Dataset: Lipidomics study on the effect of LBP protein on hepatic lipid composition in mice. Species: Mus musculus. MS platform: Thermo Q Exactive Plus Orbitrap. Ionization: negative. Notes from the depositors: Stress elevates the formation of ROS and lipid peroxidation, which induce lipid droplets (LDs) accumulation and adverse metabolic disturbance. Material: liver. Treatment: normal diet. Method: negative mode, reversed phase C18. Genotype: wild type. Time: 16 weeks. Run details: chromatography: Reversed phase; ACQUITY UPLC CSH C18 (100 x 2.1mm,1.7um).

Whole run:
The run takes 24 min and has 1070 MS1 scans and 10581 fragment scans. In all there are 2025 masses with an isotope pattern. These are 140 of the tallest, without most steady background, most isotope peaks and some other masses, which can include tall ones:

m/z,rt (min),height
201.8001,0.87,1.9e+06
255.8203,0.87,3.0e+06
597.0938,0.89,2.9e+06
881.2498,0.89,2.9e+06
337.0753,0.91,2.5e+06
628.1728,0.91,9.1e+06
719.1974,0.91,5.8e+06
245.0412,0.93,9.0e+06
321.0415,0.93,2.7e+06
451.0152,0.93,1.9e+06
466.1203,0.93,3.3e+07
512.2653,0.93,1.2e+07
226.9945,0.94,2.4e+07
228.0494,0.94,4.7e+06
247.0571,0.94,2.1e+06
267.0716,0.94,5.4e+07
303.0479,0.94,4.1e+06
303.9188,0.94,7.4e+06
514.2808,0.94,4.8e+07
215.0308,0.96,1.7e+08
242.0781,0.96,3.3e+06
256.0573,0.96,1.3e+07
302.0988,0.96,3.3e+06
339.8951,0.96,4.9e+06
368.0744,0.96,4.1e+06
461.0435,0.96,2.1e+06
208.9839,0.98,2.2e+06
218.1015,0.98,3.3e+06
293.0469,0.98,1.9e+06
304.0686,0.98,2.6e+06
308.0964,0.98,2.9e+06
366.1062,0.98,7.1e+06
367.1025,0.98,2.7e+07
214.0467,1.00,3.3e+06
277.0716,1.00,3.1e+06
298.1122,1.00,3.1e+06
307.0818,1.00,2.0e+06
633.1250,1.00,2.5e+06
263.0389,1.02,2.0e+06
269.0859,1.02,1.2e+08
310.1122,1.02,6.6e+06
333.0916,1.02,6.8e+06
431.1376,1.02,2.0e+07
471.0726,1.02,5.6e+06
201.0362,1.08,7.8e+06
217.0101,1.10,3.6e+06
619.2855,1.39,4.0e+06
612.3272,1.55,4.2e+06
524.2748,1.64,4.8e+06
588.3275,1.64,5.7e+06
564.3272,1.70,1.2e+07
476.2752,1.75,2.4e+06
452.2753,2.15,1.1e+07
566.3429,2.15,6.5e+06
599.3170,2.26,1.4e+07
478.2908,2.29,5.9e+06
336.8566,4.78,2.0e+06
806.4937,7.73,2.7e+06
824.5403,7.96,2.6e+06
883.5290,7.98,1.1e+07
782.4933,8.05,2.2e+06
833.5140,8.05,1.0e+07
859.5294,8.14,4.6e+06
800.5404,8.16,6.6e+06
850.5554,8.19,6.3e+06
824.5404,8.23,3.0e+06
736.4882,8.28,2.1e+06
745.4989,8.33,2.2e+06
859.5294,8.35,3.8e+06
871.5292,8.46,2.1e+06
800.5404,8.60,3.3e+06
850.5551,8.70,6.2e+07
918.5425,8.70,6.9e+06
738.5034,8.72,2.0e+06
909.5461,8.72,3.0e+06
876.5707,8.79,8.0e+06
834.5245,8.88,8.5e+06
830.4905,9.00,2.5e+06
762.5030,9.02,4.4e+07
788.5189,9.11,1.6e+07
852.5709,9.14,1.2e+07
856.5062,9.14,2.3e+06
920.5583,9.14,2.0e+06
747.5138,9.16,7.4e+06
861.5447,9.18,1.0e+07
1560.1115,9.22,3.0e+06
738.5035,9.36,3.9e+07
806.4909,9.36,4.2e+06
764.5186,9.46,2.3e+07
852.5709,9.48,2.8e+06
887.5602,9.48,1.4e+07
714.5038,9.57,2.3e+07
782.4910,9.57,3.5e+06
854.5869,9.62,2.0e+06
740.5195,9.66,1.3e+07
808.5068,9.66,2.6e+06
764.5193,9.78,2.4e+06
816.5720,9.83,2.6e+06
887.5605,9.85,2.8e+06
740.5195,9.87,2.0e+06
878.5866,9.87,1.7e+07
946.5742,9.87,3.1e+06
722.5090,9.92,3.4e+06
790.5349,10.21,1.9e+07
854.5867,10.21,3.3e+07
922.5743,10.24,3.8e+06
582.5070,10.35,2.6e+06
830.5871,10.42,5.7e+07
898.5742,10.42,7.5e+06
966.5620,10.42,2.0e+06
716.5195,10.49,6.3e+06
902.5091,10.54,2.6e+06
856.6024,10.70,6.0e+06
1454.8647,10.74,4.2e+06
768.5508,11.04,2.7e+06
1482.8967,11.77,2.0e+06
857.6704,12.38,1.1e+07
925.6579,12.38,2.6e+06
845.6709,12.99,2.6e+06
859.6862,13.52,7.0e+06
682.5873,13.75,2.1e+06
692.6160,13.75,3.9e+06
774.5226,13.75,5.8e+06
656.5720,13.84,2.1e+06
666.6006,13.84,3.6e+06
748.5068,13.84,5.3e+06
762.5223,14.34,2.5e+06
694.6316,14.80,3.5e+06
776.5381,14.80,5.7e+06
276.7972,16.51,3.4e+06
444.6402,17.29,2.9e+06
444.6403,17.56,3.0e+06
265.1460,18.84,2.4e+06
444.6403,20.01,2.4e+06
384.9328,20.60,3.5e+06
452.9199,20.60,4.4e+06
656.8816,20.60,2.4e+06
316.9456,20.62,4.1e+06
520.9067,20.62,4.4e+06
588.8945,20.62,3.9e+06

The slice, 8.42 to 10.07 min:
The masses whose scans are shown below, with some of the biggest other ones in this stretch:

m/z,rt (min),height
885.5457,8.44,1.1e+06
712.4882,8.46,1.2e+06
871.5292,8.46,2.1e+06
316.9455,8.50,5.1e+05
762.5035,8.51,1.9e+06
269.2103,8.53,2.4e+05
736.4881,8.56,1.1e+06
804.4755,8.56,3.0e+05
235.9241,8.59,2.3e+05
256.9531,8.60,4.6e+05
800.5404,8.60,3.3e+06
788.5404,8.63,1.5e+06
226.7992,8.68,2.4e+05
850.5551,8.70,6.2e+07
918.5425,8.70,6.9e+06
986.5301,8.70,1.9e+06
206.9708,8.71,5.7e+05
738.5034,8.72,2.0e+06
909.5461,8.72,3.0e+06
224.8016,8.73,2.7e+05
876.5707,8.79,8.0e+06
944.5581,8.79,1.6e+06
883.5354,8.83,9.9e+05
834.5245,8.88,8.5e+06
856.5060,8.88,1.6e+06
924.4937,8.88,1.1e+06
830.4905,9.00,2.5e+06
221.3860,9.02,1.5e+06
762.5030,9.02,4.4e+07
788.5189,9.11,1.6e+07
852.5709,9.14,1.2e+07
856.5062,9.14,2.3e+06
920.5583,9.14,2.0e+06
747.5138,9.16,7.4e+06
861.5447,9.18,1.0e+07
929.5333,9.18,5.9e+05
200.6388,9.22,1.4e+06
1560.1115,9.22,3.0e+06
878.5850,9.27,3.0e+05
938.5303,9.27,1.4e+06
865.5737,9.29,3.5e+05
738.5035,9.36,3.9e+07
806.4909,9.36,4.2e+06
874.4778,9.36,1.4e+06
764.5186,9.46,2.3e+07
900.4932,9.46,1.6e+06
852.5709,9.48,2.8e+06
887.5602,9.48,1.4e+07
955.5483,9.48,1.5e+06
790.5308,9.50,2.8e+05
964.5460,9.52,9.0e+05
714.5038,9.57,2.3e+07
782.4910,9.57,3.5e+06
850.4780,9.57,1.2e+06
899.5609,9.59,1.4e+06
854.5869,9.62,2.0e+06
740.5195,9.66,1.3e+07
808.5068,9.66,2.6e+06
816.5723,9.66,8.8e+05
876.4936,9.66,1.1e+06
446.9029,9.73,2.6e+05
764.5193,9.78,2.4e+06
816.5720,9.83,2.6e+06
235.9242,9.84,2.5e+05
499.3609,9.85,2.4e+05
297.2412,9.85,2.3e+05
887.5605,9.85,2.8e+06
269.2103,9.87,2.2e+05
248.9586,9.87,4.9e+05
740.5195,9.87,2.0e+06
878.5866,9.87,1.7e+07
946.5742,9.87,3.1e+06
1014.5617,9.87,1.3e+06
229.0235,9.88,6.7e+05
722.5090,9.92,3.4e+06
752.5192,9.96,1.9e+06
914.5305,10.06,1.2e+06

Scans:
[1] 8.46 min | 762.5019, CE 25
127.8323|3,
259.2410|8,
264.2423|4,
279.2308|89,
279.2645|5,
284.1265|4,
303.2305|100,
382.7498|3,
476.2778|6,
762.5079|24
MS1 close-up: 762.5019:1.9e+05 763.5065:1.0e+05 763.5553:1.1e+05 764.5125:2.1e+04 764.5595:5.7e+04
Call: Likely formula C43H74NO8P ([M-H]-, ion C43H73NO8P-). (p = 0.99). Class: Glycerophospholipids.
Annotated peaks:
259.2410 C19H31-
279.2308 C18H31O2-
303.2305 C20H31O2-
762.5079 precursor

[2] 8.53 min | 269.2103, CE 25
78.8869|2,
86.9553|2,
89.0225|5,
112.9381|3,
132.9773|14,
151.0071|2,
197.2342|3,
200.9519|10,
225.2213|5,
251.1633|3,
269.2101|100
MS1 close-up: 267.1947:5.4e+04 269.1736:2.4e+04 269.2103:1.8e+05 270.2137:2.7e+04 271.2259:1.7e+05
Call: Tentative composition C16H29O3-. This scan alone may not settle the call.

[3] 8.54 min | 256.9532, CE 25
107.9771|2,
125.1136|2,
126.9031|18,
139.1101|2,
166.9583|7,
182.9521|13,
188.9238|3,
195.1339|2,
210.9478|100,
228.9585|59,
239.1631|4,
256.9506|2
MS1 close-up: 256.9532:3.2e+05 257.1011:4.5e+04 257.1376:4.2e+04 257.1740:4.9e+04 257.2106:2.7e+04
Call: Likely inorganic or metal-containing ion. (p = 0.80)

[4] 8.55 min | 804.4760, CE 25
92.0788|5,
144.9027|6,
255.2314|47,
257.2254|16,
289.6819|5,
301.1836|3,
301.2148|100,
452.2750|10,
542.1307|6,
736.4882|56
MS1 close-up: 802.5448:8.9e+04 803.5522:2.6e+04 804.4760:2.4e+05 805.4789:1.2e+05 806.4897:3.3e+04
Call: Tentatively the lipid PE 36:5 (C41H72NO8P, [M-H+HCOONa]-). This ion alone may not settle the call. (p = 0.69).
Annotated peaks:
255.2314 C16H31O2-
257.2254 C19H29-
301.2148 C20H29O2-
736.4882 C41H71NO8P-

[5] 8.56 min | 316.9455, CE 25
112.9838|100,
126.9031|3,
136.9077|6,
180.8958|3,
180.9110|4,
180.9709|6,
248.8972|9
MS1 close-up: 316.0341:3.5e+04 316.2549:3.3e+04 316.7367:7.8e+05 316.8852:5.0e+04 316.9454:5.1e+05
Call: Likely inorganic or metal-containing ion. (p = 0.80) The spectrum may be mixed.

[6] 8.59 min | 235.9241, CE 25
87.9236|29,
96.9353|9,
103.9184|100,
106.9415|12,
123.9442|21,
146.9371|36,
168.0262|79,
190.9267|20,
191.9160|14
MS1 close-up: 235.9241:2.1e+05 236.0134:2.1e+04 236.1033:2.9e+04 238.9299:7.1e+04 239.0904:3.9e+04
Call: Likely inorganic or metal-containing ion. (p = 0.80)

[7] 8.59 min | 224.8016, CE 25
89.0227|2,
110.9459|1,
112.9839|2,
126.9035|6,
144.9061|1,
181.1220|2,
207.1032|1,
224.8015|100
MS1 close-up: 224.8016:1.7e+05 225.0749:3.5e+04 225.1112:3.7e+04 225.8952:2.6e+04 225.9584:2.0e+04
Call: Likely inorganic or metal-containing ion. This scan alone may not settle the call. (p = 0.78)

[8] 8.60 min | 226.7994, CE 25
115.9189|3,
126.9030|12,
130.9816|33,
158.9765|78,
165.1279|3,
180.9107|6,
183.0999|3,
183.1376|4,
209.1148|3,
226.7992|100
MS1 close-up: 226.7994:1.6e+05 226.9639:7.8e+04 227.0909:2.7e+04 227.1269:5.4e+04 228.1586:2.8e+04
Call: Likely inorganic or metal-containing ion. (p = 0.80) The spectrum may be mixed.

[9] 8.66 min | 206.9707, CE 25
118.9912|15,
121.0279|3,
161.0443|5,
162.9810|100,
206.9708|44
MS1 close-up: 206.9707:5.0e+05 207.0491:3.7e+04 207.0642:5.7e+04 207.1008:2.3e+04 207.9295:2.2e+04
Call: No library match. No confident formula. Neutral losses: CO2 to 162.9810.

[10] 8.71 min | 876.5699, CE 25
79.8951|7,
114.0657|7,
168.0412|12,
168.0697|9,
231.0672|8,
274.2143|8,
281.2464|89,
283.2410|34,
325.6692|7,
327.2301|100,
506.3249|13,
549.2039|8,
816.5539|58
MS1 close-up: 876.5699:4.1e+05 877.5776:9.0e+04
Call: Lipid PC 40:7 (C48H82NO8P, [M+HCOO]-); chains and positions are not fixed. (p = 0.97).
Annotated peaks:
168.0412 C4H11NO4P-
281.2464 C18H33O2-
283.2410 C21H31-
327.2301 C22H31O2-
506.3249 C32H44NO4-

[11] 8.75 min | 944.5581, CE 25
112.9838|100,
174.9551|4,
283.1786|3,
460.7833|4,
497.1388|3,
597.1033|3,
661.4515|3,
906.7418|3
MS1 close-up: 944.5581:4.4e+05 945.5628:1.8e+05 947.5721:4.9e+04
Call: Elutes with scan 10, and together they fit one molecule, C48H82NO8P, as [M+HCOO]- there and [M+HCOO+HCOONa]- here. The ion is then C50H84NNaO12P-.
Annotated peaks:
112.9838 C2H2NaO4-

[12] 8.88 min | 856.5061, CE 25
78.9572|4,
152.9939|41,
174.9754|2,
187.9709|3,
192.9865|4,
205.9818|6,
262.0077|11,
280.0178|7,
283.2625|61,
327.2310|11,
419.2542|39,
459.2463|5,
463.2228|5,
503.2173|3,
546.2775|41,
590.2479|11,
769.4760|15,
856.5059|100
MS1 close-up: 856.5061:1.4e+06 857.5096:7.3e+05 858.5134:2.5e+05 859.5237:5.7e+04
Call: The ion is C46H76NNaO10P-. (p = 0.98). Class: Glycerophospholipids. This ion alone may not settle the call.
Annotated peaks:
187.9709 C3H4NNaO5P-
192.9865 C3H7NaO6P-
205.9818 C3H6NNaO6P-
262.0077 C6H10NNaO7P-
280.0178 C6H12NNaO8P-
283.2625 C18H35O2-
327.2310 C22H31O2-
459.2463 C21H41NaO7P-
503.2173 C27H36O7P-
590.2479 C30H41NO9P-
769.4760 C45H70O8P-
856.5059 precursor

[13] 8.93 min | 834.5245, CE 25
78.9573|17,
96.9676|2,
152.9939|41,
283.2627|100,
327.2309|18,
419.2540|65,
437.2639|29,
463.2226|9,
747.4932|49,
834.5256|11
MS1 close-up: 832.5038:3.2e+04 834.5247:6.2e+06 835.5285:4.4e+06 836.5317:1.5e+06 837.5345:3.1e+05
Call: PS 18:0_22:6, C46H78NO10P, [M-H]-; phosphatidylserine by its class-specific fragments.
Annotated peaks:
152.9939 C3H6O5P-
283.2627 C18H35O2-
327.2309 C22H31O2-
419.2540 C21H40O6P-
437.2639 C21H42O7P-
463.2226 C25H36O6P-
747.4932 C43H72O8P-
834.5256 precursor

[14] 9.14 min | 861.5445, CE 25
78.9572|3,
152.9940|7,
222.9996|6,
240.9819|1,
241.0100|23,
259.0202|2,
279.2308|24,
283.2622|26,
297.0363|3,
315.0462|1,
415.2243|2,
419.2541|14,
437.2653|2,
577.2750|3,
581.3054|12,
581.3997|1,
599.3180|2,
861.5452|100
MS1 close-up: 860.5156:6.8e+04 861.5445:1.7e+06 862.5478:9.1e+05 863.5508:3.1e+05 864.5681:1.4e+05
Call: Fragments are those of a phosphatidylinositol. Mass fits PI 18:0_18:2, C45H83O13P, as [M-H]-.
Annotated peaks:
152.9940 C3H6O5P-
222.9996 C6H8O7P-
241.0100 C6H10O8P-
259.0202 C6H12O9P-
279.2308 C18H31O2-
283.2622 C18H35O2-
297.0363 C9H14O9P-
315.0462 C9H16O10P-
415.2243 C28H31O3-
419.2541 C21H40O6P-
577.2750 C27H46O11P-
581.3054 C27H50O11P-
581.3997 C33H57O8-
861.5452 precursor

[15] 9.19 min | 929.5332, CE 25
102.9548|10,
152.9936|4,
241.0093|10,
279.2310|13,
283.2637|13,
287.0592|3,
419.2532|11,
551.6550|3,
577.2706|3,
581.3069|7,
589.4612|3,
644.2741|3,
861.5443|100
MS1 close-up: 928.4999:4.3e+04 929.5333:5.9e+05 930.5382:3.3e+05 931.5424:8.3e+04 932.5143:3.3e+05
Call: Elutes with scan 14, and the two masses fit one molecule, C45H83O13P, as [M-H]- there and [M-H+HCOONa]- here. Lipid PI 36:2 (C45H83O13P, [M-H+HCOONa]-); chains and positions are not fixed. This ion alone may not settle the call. (p = 0.93).
Annotated peaks:
279.2310 C18H31O2-
581.3069 C27H50O11P-
861.5443 C45H82O13P-

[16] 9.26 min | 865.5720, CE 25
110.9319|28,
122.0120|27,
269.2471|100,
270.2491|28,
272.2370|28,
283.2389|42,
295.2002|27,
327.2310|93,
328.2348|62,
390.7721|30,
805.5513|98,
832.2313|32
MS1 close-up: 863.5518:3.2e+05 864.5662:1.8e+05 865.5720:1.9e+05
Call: Tentative composition C48H83NO10P-. What was isolated is the M+1 isotope of that ion.

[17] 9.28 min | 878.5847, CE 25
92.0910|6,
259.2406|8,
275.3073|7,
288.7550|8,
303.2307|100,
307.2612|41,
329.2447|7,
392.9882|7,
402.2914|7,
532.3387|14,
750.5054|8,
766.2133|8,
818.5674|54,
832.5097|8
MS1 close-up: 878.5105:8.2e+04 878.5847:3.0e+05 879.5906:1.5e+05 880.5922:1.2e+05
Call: PC 20:2_20:4, C48H84NO8P, [M+HCOO]-; phosphatidylcholine by its class-specific fragments.
Annotated peaks:
259.2406 C19H31-
303.2307 C20H31O2-
307.2612 C20H35O2-

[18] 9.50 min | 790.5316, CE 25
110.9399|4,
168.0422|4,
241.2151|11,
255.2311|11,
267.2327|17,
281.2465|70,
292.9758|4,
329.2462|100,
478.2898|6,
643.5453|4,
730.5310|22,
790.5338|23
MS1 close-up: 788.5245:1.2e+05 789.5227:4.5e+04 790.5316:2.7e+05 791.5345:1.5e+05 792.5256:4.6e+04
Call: Likely formula C45H78NO8P ([M-H]-, ion C45H77NO8P-). (p = 0.99). Class: Glycerophospholipids.
Annotated peaks:
241.2151 C15H29O2-
255.2311 C16H31O2-
281.2465 C18H33O2-
329.2462 C22H33O2-
478.2898 C23H45NO7P-
790.5338 precursor

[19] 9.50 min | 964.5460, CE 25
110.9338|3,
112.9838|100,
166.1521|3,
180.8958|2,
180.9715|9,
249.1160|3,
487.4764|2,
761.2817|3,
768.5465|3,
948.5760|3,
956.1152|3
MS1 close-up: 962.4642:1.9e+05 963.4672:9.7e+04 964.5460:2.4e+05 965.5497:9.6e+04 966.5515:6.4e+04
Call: The ion is C49H82F3NO12P-. This ion alone may not settle the call. (p = 0.95).
Annotated peaks:
180.9715 CH4F2O6P-

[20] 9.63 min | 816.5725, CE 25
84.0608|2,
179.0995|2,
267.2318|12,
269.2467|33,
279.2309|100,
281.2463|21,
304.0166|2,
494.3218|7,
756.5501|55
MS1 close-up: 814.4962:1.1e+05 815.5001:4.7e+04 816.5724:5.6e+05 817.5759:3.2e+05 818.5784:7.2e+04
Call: PC 35:2, C43H82NO8P, [M+HCOO]-; phosphatidylcholine by its class-specific fragments.
Annotated peaks:
267.2318 C17H31O2-
269.2467 C17H33O2-
279.2309 C18H31O2-
281.2463 C18H33O2-
494.3218 C24H49NO7P-
756.5501 C42H79NO8P-

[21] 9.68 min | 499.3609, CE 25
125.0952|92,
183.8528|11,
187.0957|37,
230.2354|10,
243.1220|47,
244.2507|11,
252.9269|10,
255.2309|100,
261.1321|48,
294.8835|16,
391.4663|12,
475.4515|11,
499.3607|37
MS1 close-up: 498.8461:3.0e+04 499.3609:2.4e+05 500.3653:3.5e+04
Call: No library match. Ranked ion formulas (unconfirmed): C22H52N4O6P- 0.47.

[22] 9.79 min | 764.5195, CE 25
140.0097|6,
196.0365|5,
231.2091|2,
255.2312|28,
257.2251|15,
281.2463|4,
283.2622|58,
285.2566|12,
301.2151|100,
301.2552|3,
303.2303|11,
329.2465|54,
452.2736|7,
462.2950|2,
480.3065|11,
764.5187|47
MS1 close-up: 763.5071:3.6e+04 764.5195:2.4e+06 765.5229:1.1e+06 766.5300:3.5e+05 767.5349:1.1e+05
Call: [M-H]- of PE 38:5, C43H76NO8P (rule-based lipid annotation).
Annotated peaks:
140.0097 C2H7NO4P-
196.0365 C5H11NO5P-
255.2312 C16H31O2-
257.2251 C19H29-
281.2463 C18H33O2-
283.2622 C18H35O2-
285.2566 C21H33-
301.2151 C20H29O2-
303.2303 C20H31O2-
329.2465 C22H33O2-
452.2736 C21H43NO7P-
480.3065 C23H47NO7P-
764.5187 precursor

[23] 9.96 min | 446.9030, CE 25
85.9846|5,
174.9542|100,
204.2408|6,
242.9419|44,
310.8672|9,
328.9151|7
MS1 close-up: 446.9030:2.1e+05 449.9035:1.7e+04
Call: Likely inorganic or metal-containing ion. (p = 0.80)

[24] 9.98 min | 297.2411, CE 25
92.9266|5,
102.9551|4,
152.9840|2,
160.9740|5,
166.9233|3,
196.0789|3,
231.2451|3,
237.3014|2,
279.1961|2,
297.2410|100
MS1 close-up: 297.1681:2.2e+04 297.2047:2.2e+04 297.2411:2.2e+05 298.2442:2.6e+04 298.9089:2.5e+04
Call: The ion is C18H33O3-. This scan alone may not settle the call.

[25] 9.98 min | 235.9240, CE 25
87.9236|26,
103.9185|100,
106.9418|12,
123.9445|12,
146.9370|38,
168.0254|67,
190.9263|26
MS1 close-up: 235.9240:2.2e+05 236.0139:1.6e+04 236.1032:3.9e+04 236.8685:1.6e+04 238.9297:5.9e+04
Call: Likely inorganic or metal-containing ion. (p = 0.80)

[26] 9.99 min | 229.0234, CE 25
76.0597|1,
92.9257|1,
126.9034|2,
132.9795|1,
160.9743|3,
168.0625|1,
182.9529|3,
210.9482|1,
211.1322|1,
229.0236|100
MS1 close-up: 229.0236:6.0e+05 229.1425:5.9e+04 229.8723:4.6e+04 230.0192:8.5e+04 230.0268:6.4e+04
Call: Likely inorganic or metal-containing ion. (p = 0.80)

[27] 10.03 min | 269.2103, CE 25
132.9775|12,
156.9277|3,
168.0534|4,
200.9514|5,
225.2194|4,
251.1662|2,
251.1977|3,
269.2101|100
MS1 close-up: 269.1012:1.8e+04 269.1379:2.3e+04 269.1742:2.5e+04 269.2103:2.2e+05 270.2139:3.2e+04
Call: The ion is C16H29O3-. This scan alone may not settle the call.

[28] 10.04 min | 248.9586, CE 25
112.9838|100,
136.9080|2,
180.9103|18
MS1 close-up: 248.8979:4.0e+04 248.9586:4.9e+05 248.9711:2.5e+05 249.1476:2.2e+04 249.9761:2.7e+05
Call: Likely inorganic or metal-containing ion. This scan alone may not settle the call. (p = 0.78)

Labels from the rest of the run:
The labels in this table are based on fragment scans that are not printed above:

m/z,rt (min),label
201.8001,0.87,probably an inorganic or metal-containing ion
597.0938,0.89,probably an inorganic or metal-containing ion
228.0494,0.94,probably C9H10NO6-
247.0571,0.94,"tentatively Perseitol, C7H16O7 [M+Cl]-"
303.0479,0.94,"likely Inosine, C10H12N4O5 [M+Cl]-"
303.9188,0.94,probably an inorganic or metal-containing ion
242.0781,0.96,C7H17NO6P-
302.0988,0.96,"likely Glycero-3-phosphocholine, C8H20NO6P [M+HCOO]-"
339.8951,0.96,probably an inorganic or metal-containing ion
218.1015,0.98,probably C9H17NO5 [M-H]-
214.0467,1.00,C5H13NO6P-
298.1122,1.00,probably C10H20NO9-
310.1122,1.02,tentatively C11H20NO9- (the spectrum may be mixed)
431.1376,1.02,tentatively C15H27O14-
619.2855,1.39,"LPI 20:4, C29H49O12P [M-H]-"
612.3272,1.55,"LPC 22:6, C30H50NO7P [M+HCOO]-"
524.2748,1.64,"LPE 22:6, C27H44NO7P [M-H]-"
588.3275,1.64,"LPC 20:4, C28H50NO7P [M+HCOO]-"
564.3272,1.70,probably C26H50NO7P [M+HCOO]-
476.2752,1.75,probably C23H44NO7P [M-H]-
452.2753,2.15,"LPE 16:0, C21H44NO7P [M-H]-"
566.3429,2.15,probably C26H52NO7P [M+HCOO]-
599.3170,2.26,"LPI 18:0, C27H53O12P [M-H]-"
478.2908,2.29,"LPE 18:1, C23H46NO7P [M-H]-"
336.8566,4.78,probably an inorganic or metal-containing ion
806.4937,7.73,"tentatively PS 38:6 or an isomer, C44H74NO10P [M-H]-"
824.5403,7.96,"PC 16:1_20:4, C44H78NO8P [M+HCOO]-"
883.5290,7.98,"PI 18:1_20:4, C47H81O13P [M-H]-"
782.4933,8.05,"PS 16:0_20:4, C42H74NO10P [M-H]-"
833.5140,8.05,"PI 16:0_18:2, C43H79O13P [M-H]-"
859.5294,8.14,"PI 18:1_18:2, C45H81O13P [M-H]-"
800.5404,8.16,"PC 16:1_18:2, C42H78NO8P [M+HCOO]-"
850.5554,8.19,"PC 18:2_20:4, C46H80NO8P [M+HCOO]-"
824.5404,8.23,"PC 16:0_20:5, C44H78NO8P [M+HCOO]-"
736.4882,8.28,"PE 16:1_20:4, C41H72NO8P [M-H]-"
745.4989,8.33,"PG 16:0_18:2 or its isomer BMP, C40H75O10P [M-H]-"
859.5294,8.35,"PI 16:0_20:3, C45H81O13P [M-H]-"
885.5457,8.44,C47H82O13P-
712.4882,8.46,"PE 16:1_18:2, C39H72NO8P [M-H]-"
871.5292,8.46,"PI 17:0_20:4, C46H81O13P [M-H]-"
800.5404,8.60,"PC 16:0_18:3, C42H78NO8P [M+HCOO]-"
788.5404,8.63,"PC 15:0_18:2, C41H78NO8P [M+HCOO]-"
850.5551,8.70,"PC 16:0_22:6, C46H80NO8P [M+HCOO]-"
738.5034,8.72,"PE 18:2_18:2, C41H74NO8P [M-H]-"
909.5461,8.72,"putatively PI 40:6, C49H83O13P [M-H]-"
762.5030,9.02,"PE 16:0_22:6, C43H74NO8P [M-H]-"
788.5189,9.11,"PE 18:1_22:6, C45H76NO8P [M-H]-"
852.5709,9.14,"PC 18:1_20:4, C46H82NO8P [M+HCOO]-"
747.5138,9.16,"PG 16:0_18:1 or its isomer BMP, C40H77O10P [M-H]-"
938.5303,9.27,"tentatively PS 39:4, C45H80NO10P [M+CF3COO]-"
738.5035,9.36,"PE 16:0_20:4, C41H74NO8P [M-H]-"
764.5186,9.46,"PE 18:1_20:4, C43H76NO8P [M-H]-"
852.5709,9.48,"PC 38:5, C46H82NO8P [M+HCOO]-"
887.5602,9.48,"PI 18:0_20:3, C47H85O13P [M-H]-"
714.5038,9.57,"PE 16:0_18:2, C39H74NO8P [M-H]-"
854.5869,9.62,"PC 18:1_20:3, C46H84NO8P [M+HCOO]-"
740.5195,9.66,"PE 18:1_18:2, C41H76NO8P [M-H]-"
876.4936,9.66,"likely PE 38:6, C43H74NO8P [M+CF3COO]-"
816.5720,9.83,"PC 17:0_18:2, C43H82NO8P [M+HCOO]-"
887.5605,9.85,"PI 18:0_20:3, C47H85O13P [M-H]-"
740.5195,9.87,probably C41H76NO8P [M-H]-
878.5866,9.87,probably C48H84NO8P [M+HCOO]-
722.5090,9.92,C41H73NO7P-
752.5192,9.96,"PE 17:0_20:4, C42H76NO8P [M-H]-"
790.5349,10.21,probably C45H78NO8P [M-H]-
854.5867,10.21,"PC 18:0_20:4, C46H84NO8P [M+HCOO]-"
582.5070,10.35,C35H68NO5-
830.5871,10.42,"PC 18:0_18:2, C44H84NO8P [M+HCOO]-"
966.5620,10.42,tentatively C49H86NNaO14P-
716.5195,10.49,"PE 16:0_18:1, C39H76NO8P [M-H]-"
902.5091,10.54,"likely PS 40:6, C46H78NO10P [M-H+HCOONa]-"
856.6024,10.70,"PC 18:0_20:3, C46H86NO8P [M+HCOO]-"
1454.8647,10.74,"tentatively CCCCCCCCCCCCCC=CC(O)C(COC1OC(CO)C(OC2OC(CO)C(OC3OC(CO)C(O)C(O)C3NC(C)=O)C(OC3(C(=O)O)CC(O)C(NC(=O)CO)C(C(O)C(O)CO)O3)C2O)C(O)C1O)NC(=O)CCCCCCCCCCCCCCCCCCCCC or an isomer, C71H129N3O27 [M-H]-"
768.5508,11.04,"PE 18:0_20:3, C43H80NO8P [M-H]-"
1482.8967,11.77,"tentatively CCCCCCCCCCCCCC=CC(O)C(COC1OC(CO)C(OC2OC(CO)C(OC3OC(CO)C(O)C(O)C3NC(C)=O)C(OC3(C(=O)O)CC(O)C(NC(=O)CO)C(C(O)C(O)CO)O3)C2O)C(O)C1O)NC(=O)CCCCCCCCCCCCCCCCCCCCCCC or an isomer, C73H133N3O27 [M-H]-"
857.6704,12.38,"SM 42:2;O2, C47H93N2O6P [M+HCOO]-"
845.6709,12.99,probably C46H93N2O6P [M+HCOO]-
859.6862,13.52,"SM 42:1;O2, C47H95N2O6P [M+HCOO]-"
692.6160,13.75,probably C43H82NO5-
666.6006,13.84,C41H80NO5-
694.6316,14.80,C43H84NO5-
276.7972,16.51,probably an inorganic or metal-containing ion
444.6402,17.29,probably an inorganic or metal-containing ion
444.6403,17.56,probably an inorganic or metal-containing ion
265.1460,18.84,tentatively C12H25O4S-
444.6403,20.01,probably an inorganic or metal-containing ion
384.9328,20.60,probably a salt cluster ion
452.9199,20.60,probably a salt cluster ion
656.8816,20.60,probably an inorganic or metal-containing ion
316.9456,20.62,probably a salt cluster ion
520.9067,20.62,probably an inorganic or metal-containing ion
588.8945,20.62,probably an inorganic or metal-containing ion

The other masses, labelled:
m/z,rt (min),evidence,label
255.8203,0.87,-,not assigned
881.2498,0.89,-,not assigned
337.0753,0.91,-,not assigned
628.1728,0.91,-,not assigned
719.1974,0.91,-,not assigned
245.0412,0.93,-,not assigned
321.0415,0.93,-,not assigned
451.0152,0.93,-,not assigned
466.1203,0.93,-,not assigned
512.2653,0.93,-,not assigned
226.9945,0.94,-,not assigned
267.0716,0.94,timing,probably [M-H]- of the molecule that gives 303.0479 (likely Inosine)
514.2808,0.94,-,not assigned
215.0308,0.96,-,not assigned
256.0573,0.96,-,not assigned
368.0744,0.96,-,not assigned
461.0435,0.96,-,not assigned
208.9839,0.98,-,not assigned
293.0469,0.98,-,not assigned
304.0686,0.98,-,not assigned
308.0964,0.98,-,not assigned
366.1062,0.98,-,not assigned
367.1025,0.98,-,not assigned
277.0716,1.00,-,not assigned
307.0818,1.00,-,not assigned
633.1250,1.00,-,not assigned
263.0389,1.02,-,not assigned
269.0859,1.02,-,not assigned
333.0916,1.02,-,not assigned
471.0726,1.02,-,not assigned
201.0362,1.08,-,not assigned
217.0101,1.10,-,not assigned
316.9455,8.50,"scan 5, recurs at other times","probably an inorganic or metal-containing ion (perhaps background, or a peak's tail)"
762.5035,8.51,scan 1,probably C43H74NO8P [M-H]-
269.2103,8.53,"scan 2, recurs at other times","tentatively C16H29O3- (perhaps background, or a peak's tail)"
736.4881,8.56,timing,probably [M-H]- of the molecule that gives 804.4755 (tentatively PE 36:5)
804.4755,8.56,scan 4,"tentatively PE 36:5, C41H72NO8P [M-H+HCOONa]-"
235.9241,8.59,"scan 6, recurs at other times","probably an inorganic or metal-containing ion (perhaps background, or a peak's tail)"
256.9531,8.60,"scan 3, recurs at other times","probably an inorganic or metal-containing ion (perhaps background, or a peak's tail)"
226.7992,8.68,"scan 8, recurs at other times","probably an inorganic or metal-containing ion (perhaps background, or a peak's tail)"
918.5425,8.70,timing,probably [M+HCOO+HCOONa]- of the molecule that gives 850.5551 (PC 16:0_22:6)
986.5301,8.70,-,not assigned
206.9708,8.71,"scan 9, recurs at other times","not assigned (perhaps background, or a peak's tail)"
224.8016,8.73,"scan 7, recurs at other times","probably an inorganic or metal-containing ion (perhaps background, or a peak's tail)"
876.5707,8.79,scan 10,"PC 40:7, C48H82NO8P [M+HCOO]-"
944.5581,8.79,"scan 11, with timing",probably [M+HCOO+HCOONa]- of the molecule that gives 876.5707 (PC 40:7)
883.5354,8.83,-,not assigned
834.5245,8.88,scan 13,"PS 18:0_22:6, C46H78NO10P [M-H]-"
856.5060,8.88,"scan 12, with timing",probably [M+Na-2H]- of the molecule that gives 834.5245 (PS 18:0_22:6)
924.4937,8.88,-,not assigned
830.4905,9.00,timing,probably [M-H+HCOONa]- of the molecule that gives 762.5030 (PE 16:0_22:6)
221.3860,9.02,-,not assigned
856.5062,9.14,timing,probably [M-H+HCOONa]- of the molecule that gives 788.5189 (PE 18:1_22:6)
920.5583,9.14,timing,probably [M+HCOO+HCOONa]- of the molecule that gives 852.5709 (PC 18:1_20:4)
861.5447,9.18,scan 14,"PI 18:0_18:2, C45H83O13P [M-H]-"
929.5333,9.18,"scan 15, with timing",probably [M-H+HCOONa]- of the molecule that gives 861.5447 (PI 18:0_18:2)
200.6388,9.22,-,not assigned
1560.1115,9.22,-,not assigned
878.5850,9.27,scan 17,"PC 20:2_20:4, C48H84NO8P [M+HCOO]-"
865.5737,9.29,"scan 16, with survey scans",probably an isotope peak of 864.5707
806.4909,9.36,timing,probably [M-H+HCOONa]- of the molecule that gives 738.5035 (PE 16:0_20:4)
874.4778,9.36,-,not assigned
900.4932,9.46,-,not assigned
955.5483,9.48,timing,probably [M-H+HCOONa]- of the molecule that gives 887.5602 (PI 18:0_20:3)
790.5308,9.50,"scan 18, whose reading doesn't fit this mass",not assigned
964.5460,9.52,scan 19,probably C49H82F3NO12P-
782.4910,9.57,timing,probably [M-H+HCOONa]- of the molecule that gives 714.5038 (PE 16:0_18:2)
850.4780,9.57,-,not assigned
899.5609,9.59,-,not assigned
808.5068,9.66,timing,probably [M-H+HCOONa]- of the molecule that gives 740.5195 (PE 18:1_18:2)
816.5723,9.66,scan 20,"PC 35:2, C43H82NO8P [M+HCOO]-"
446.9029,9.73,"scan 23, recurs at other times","probably an inorganic or metal-containing ion (perhaps background, or a peak's tail)"
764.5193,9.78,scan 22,"PE 38:5, C43H76NO8P [M-H]-"
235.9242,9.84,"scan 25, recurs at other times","probably an inorganic or metal-containing ion (perhaps background, or a peak's tail)"
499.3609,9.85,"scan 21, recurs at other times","not assigned (perhaps background, or a peak's tail)"
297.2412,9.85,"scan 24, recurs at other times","probably C18H33O3- (perhaps background, or a peak's tail)"
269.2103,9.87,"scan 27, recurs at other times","probably C16H29O3- (perhaps background, or a peak's tail)"
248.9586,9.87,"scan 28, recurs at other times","probably an inorganic or metal-containing ion (perhaps background, or a peak's tail)"
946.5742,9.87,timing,probably [M+HCOO+HCOONa]- of the molecule that gives 878.5866 (C48H84NO8P)
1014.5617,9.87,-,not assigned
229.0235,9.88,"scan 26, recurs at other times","probably an inorganic or metal-containing ion (perhaps background, or a peak's tail)"
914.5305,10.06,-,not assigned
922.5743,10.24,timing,probably [M+HCOO+HCOONa]- of the molecule that gives 854.5867 (PC 18:0_20:4)
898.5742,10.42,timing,probably [M+HCOO+HCOONa]- of the molecule that gives 830.5871 (PC 18:0_18:2)
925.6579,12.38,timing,probably [M+HCOO+HCOONa]- of the molecule that gives 857.6704 (SM 42:2;O2)
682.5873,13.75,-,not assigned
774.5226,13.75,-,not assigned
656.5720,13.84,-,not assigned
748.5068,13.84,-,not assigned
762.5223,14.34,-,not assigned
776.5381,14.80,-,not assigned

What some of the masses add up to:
- At 0.94 min, 2 masses probably come from one molecule, likely Inosine (C10H12N4O5): 303.0479 [M+Cl]- and 267.0716 [M-H]-.
- At 8.56 min, 2 masses probably come from one molecule, tentatively PE 36:5 (C41H72NO8P): 804.4755 [M-H+HCOONa]- and 736.4881 [M-H]-.
- At 8.70 min, 2 masses probably come from one molecule, PC 16:0_22:6 (C46H80NO8P): 850.5551 [M+HCOO]- and 918.5425 [M+HCOO+HCOONa]-.
- At 8.79 min, 2 masses probably come from one molecule, PC 40:7 (C48H82NO8P): 876.5707 [M+HCOO]- and 944.5581 [M+HCOO+HCOONa]-.
- At 8.88 min, 2 masses probably come from one molecule, PS 18:0_22:6 (C46H78NO10P): 834.5245 [M-H]- and 856.5060 [M+Na-2H]-.
- At 9.02 min, 2 masses probably come from one molecule, PE 16:0_22:6 (C43H74NO8P): 762.5030 [M-H]- and 830.4905 [M-H+HCOONa]-.
- At 9.11 min, 2 masses probably come from one molecule, PE 18:1_22:6 (C45H76NO8P): 788.5189 [M-H]- and 856.5062 [M-H+HCOONa]-.
- At 9.14 min, 2 masses probably come from one molecule, PC 18:1_20:4 (C46H82NO8P): 852.5709 [M+HCOO]- and 920.5583 [M+HCOO+HCOONa]-.
- At 9.18 min, 2 masses probably come from one molecule, PI 18:0_18:2 (C45H83O13P): 861.5447 [M-H]- and 929.5333 [M-H+HCOONa]-.
- At 9.36 min, 2 masses probably come from one molecule, PE 16:0_20:4 (C41H74NO8P): 738.5035 [M-H]- and 806.4909 [M-H+HCOONa]-.
- At 9.48 min, 2 masses probably come from one molecule, PI 18:0_20:3 (C47H85O13P): 887.5602 [M-H]- and 955.5483 [M-H+HCOONa]-.
- At 9.57 min, 2 masses probably come from one molecule, PE 16:0_18:2 (C39H74NO8P): 714.5038 [M-H]- and 782.4910 [M-H+HCOONa]-.
- At 9.66 min, 2 masses probably come from one molecule, PE 18:1_18:2 (C41H76NO8P): 740.5195 [M-H]- and 808.5068 [M-H+HCOONa]-.
- At 9.87 min, 2 masses probably come from one molecule, C48H84NO8P: 878.5866 [M+HCOO]- and 946.5742 [M+HCOO+HCOONa]-.
- At 10.21 min, 2 masses probably come from one molecule, PC 18:0_20:4 (C46H84NO8P): 854.5867 [M+HCOO]- and 922.5743 [M+HCOO+HCOONa]-.
- At 10.42 min, 2 masses probably come from one molecule, PC 18:0_18:2 (C44H84NO8P): 830.5871 [M+HCOO]- and 898.5742 [M+HCOO+HCOONa]-.
- At 12.38 min, 2 masses probably come from one molecule, SM 42:2;O2 (C47H93N2O6P): 857.6704 [M+HCOO]- and 925.6579 [M+HCOO+HCOONa]-.